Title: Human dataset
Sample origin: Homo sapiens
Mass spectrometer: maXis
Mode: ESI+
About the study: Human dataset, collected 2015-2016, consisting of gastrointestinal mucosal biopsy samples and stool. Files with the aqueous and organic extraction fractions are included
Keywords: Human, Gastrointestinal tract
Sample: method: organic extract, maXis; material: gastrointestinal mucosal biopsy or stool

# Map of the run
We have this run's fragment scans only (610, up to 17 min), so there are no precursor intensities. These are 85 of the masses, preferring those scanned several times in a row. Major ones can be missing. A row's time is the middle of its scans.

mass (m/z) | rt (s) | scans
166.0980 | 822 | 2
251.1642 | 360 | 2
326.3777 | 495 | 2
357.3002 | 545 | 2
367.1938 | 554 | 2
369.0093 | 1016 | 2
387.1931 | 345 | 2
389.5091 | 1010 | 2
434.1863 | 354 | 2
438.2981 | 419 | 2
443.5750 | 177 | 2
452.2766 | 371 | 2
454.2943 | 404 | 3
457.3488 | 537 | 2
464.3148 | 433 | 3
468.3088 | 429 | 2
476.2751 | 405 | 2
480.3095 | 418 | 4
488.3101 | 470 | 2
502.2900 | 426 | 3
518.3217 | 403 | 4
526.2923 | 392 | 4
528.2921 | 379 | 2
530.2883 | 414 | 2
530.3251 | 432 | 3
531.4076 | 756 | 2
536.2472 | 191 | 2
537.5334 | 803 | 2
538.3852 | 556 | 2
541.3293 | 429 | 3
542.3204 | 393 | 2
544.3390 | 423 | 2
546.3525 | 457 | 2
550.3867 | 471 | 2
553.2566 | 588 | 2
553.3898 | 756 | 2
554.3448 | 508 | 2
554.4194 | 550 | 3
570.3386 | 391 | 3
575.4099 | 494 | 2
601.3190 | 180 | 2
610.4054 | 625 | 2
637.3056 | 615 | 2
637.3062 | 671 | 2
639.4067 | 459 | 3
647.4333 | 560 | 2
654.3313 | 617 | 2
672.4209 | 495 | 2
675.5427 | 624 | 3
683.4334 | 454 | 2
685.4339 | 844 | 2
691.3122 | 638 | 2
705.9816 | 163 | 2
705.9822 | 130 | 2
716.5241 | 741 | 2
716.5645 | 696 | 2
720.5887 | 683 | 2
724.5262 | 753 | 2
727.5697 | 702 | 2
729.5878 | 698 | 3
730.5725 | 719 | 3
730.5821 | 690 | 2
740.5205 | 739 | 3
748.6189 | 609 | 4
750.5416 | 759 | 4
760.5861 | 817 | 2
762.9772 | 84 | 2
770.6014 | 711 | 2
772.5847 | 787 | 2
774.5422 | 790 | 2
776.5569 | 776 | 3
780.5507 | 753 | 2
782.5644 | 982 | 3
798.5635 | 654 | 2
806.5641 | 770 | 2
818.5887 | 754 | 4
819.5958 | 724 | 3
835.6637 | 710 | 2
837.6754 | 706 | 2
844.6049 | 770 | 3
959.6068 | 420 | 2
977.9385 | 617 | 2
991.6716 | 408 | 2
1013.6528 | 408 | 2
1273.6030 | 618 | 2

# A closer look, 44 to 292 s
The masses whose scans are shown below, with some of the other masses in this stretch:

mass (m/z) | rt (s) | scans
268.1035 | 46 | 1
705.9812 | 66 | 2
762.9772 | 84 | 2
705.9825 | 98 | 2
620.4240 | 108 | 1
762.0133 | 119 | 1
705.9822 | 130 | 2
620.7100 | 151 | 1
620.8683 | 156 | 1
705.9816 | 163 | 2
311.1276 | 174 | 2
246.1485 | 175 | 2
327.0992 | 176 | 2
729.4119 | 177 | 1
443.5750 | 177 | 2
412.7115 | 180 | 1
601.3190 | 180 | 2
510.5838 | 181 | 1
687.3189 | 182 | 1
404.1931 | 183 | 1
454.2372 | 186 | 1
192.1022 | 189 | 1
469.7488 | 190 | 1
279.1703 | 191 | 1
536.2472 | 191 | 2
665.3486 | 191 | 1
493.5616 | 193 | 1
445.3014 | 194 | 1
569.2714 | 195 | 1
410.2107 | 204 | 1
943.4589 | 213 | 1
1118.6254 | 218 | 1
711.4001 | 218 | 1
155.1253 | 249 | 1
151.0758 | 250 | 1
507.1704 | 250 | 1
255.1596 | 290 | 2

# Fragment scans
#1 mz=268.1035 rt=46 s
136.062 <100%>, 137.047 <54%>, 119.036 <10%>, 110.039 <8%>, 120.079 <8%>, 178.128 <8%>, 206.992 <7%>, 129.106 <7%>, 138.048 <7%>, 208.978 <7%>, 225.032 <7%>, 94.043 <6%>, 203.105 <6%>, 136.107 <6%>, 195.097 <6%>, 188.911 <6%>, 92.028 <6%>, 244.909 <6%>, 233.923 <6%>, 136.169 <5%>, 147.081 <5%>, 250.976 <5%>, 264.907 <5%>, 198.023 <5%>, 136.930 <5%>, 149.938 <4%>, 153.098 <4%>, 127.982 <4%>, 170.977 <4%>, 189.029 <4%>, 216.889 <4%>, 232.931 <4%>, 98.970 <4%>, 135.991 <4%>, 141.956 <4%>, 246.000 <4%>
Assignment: Ion C10H14N5O4+, likely [M+H]+ of C10H13N5O4; structure open. Class: Purine nucleosides.
Candidates for C10H13N5O4 [M+H]+, with the chance of each:
- Adenosine, Nc1ncnc2c1ncn2C1OC(CO)C(O)C1O, p=0.30
- not listed, p=0.70
Annotated peaks:
- 189.029 = C9H5N2O3+
- 136.062 = C5H6N5+
- 120.079 = C8H10N+
- 119.036 = C5H3N4+

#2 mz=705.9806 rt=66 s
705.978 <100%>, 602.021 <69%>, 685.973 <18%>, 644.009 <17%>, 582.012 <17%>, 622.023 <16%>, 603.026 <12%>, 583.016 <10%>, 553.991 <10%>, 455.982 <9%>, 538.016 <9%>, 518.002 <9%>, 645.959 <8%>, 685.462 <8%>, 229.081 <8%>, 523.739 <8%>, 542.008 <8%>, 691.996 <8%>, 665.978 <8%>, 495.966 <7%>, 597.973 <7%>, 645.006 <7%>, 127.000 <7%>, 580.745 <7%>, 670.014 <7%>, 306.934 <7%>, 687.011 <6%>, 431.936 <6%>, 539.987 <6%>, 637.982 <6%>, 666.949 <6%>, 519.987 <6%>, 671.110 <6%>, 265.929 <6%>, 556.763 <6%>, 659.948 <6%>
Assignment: Neutral losses: HF to 685.973, C2H4O2 to 645.959.

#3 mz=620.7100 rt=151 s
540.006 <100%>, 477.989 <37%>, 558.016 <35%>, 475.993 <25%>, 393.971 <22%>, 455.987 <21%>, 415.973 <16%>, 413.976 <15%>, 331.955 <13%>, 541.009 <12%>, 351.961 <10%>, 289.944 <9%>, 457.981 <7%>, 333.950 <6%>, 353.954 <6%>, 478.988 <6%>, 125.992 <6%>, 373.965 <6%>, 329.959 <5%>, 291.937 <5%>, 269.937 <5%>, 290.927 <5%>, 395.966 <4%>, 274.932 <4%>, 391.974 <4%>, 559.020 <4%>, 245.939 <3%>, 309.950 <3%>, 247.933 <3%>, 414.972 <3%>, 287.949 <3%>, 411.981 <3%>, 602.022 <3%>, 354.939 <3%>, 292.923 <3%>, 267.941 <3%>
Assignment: Reads as inorganic or metal-containing ion.

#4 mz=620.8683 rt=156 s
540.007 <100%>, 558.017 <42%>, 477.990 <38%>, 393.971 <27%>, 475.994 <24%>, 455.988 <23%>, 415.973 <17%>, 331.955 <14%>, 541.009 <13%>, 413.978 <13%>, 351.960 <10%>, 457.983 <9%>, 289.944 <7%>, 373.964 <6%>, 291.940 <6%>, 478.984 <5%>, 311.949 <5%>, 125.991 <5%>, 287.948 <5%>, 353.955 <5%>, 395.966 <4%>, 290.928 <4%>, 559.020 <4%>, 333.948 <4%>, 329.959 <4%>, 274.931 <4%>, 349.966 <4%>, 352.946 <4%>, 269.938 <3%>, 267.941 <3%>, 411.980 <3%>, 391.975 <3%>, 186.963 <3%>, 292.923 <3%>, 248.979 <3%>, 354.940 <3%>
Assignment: Reads as inorganic or metal-containing ion.

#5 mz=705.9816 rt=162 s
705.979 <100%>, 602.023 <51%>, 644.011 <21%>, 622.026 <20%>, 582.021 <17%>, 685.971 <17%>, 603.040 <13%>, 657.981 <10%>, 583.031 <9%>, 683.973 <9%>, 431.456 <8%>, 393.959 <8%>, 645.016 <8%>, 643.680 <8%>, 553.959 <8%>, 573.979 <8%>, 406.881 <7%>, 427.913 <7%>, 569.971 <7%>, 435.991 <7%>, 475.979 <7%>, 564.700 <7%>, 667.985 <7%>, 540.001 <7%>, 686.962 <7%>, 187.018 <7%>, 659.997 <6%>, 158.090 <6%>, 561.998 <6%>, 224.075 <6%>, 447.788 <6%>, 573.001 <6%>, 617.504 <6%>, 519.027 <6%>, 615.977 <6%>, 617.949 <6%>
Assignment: Neutral losses: HF to 685.971, CH4S to 657.981.

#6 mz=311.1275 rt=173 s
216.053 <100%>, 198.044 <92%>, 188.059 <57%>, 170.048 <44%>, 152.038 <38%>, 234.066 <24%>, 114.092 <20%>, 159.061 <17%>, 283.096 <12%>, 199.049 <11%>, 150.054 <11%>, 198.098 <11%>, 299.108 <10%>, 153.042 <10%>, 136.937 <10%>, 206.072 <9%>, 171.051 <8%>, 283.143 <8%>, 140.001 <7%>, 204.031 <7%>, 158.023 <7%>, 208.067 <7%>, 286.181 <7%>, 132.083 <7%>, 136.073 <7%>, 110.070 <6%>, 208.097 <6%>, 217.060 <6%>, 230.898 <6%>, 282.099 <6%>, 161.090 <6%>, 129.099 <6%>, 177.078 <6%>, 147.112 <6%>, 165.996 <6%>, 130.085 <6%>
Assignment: Neutral losses: C2H4 to 283.096. Fragments with one fitting formula: 114.092 C6H12NO+.

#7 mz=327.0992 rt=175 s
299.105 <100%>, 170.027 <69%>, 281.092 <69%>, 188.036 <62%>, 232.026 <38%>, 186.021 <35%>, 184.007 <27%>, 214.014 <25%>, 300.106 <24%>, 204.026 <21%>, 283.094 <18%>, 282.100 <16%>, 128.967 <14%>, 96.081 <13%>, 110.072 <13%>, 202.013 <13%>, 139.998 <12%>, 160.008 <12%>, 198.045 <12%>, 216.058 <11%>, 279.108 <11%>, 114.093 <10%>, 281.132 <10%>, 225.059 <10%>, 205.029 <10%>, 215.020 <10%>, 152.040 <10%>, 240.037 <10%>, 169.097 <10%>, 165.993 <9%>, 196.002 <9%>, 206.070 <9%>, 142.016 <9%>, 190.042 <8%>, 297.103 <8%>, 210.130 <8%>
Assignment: Neutral losses: CO to 299.105, CH2O2 to 281.092. Fragments with one fitting formula: 96.081 C6H10N+.

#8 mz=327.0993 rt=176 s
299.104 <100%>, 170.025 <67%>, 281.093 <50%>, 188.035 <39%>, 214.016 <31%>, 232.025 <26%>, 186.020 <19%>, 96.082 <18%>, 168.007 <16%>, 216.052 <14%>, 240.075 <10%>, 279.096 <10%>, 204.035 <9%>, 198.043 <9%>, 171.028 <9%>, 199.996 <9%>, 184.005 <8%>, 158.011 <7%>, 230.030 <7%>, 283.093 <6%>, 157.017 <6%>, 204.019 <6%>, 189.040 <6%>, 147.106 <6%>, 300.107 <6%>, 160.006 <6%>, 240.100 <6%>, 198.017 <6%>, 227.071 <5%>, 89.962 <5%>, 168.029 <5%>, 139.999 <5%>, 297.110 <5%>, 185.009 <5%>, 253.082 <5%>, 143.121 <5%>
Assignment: Neutral losses: CO to 299.104, CH2O2 to 281.093.

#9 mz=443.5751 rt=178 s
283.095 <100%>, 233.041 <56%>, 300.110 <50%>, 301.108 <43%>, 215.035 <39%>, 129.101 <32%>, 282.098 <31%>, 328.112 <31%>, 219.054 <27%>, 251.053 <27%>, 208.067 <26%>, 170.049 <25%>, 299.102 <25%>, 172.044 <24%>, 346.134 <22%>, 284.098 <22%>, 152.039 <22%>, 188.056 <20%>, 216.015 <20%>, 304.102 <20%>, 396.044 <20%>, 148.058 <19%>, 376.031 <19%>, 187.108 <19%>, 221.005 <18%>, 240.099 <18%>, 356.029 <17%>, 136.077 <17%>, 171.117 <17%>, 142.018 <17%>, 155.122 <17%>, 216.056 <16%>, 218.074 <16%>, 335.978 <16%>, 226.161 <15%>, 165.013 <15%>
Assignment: Fragments with one fitting formula: 171.117 C13H15+.

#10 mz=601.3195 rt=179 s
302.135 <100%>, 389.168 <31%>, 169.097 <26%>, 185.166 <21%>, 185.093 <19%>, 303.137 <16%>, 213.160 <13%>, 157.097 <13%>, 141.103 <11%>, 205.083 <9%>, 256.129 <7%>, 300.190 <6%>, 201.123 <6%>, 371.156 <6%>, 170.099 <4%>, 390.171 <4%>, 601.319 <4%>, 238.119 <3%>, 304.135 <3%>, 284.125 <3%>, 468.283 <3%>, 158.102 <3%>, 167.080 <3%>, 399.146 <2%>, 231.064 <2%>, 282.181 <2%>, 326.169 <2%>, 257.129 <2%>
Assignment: Ion C26H45N6O10+, likely [M+H]+ of C26H44N6O10; structure open. Class: Polypeptides.
Annotated peaks:
- 601.319 = C26H45N6O10+ precursor
- 389.168 = C15H25N4O8+
- 371.156 = C15H23N4O7+
- 302.135 = C12H20N3O6+
- 300.190 = C14H26N3O4+
- 256.129 = C11H18N3O4+
- 213.160 = C11H21N2O2+
- 201.123 = C9H17N2O3+
- 185.166 = C10H21N2O+
- 185.093 = C8H13N2O3+
- 169.097 = C8H13N2O2+
- 157.097 = C7H13N2O2+
- 141.103 = C7H13N2O+

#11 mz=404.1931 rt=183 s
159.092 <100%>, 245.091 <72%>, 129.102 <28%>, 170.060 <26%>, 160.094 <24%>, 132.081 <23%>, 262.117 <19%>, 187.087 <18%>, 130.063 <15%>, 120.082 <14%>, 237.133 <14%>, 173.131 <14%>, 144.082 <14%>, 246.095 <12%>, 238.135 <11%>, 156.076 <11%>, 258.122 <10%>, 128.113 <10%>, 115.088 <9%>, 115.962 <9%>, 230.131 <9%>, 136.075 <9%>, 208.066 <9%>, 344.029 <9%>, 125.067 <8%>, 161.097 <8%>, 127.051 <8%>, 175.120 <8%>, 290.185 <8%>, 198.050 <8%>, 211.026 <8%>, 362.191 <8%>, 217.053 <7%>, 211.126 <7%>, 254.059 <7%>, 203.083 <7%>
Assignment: Fragments with one fitting formula: 132.081 C9H10N+, 120.082 C8H10N+.

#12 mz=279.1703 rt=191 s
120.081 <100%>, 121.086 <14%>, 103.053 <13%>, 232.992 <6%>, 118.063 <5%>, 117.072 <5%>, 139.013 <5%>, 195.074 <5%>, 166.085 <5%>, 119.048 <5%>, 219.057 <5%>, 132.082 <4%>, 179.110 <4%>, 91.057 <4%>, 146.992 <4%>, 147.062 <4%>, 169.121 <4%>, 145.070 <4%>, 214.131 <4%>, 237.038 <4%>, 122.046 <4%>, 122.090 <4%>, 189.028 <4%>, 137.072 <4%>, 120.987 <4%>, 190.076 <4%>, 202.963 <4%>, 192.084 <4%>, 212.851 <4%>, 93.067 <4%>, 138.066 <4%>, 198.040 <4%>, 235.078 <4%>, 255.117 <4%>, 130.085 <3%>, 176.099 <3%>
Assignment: Ion C15H23N2O3+, likely [M+H]+ of C15H22N2O3; structure open. Class: Carboxylic acids and derivatives.
Annotated peaks:
- 169.121 = C10H17O2+
- 166.085 = C9H12NO2+
- 139.013 = C5H3N2O3+
- 132.082 = C9H10N+
- 120.081 = C8H10N+
- 119.048 = C8H7O+
- 118.063 = C8H8N+
- 103.053 = C8H7+

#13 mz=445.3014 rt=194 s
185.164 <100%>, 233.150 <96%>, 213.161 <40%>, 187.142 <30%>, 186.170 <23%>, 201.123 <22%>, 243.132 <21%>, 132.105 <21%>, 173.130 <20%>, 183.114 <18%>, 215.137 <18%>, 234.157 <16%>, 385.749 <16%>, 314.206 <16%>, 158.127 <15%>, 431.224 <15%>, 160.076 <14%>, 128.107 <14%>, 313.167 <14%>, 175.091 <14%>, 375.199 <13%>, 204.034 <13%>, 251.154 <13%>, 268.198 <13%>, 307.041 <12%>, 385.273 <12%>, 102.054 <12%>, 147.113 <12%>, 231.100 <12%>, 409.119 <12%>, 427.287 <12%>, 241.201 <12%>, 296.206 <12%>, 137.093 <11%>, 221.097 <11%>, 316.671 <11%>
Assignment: Tentative composition C21H41N4O6+.
Annotated peaks:
- 427.287 = C21H39N4O5+ loss of H2O
- 314.206 = C15H28N3O4+
- 296.206 = C13H30NO6+
- 243.132 = C11H19N2O4+
- 241.201 = C12H25N4O+
- 233.150 = C10H21N2O4+
- 231.100 = C14H15O3+
- 221.097 = C16H13O+
- 215.137 = C10H19N2O3+
- 213.161 = C11H21N2O2+
- 201.123 = C9H17N2O3+
- 187.142 = C9H19N2O2+
- 185.164 = C10H21N2O+
- 160.076 = C10H10NO+
- 147.113 = C6H15N2O2+
- 137.093 = C4H13N2O3+
- 128.107 = C7H14NO+
- 102.054 = C4H8NO2+

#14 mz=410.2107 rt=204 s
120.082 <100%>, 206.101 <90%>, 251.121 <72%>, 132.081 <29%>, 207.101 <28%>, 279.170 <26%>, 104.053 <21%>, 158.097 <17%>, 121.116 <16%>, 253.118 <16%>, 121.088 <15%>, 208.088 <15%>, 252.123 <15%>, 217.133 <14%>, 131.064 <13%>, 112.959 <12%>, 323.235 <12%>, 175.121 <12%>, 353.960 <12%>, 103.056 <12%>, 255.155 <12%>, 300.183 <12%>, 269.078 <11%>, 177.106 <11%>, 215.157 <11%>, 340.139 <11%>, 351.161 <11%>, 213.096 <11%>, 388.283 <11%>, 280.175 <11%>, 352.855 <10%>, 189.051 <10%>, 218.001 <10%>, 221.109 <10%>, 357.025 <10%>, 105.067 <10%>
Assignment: Fragments with one fitting formula: 158.097 C11H12N+, 132.081 C9H10N+.

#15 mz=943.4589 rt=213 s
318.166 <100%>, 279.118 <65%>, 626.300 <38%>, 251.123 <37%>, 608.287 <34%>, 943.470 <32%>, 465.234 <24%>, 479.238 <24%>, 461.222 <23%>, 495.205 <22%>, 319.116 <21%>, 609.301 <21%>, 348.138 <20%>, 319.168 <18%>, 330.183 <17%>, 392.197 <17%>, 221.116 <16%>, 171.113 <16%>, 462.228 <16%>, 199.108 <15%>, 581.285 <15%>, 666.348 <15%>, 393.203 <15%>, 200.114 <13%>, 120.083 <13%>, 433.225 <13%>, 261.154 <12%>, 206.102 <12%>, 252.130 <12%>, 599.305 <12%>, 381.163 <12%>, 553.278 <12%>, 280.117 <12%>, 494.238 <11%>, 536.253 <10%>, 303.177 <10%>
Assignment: Tentative composition C45H67N8O12S+.
Annotated peaks:
- 252.130 = C7H18N5O5+
- 200.114 = C7H14N5O2+
- 171.113 = C8H15N2O2+
- 120.083 = C5H14NS+

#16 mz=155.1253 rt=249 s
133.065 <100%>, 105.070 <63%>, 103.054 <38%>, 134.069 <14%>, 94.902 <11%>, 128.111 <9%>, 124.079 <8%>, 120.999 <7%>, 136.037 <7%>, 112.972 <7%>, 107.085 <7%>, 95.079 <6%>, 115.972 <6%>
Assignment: Unknown.

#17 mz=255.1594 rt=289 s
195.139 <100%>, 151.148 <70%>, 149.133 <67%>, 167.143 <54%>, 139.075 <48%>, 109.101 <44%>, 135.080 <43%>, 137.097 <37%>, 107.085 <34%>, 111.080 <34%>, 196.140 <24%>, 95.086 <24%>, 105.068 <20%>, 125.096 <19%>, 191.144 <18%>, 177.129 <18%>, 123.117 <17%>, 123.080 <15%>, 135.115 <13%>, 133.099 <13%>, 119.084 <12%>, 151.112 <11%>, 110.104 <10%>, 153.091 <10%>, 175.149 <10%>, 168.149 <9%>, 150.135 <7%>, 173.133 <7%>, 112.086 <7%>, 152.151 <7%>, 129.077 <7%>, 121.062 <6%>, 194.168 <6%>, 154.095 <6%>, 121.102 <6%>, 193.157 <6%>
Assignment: Ion C14H23O4+, likely [M+H]+ of C14H22O4; structure open.
Annotated peaks:
- 195.139 = C12H19O2+ loss of C2H4O2
- 193.157 = C13H21O+ loss of CH2O3
- 191.144 = C13H19O+ loss of CH2O2 + H2O
- 173.133 = C13H17+
- 167.143 = C11H19O+ loss of C3H4O3
- 153.091 = C9H13O2+
- 151.148 = C11H19+
- 151.112 = C10H15O+
- 149.133 = C11H17+
- 139.075 = C8H11O2+
- 137.097 = C9H13O+
- 135.080 = C9H11O+
- 125.096 = C8H13O+
- 123.117 = C9H15+
- 123.080 = C8H11O+
- 119.084 = C9H11+
- 111.080 = C7H11O+
- 109.101 = C8H13+
- 107.085 = C8H11+
- 95.086 = C7H11+

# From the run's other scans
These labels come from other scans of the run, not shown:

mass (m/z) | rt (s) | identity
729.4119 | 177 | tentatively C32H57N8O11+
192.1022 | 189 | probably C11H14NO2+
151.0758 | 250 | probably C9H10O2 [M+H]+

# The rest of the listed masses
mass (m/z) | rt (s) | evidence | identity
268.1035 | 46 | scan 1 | probably C10H13N5O4 [M+H]+
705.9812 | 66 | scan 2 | no label
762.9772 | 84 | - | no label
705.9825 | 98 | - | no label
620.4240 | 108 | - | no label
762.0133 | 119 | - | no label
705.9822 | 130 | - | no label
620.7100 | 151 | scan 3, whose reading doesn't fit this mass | no label
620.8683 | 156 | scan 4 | probably an inorganic or metal-containing ion
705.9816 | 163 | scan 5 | no label
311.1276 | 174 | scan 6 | no label
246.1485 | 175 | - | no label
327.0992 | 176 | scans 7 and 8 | no label
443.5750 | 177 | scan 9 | no label
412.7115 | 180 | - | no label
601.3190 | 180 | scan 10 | probably C26H44N6O10 [M+H]+
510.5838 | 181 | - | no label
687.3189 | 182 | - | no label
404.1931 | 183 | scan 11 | no label
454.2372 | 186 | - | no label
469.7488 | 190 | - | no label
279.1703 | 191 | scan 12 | probably C15H22N2O3 [M+H]+
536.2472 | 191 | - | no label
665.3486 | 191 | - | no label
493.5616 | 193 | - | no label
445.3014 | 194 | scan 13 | tentatively C21H41N4O6+
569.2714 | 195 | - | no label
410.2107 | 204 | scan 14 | no label
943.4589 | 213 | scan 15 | tentatively C45H67N8O12S+
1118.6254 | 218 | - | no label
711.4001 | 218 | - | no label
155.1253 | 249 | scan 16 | no label
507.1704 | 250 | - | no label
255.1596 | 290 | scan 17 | probably C14H22O4 [M+H]+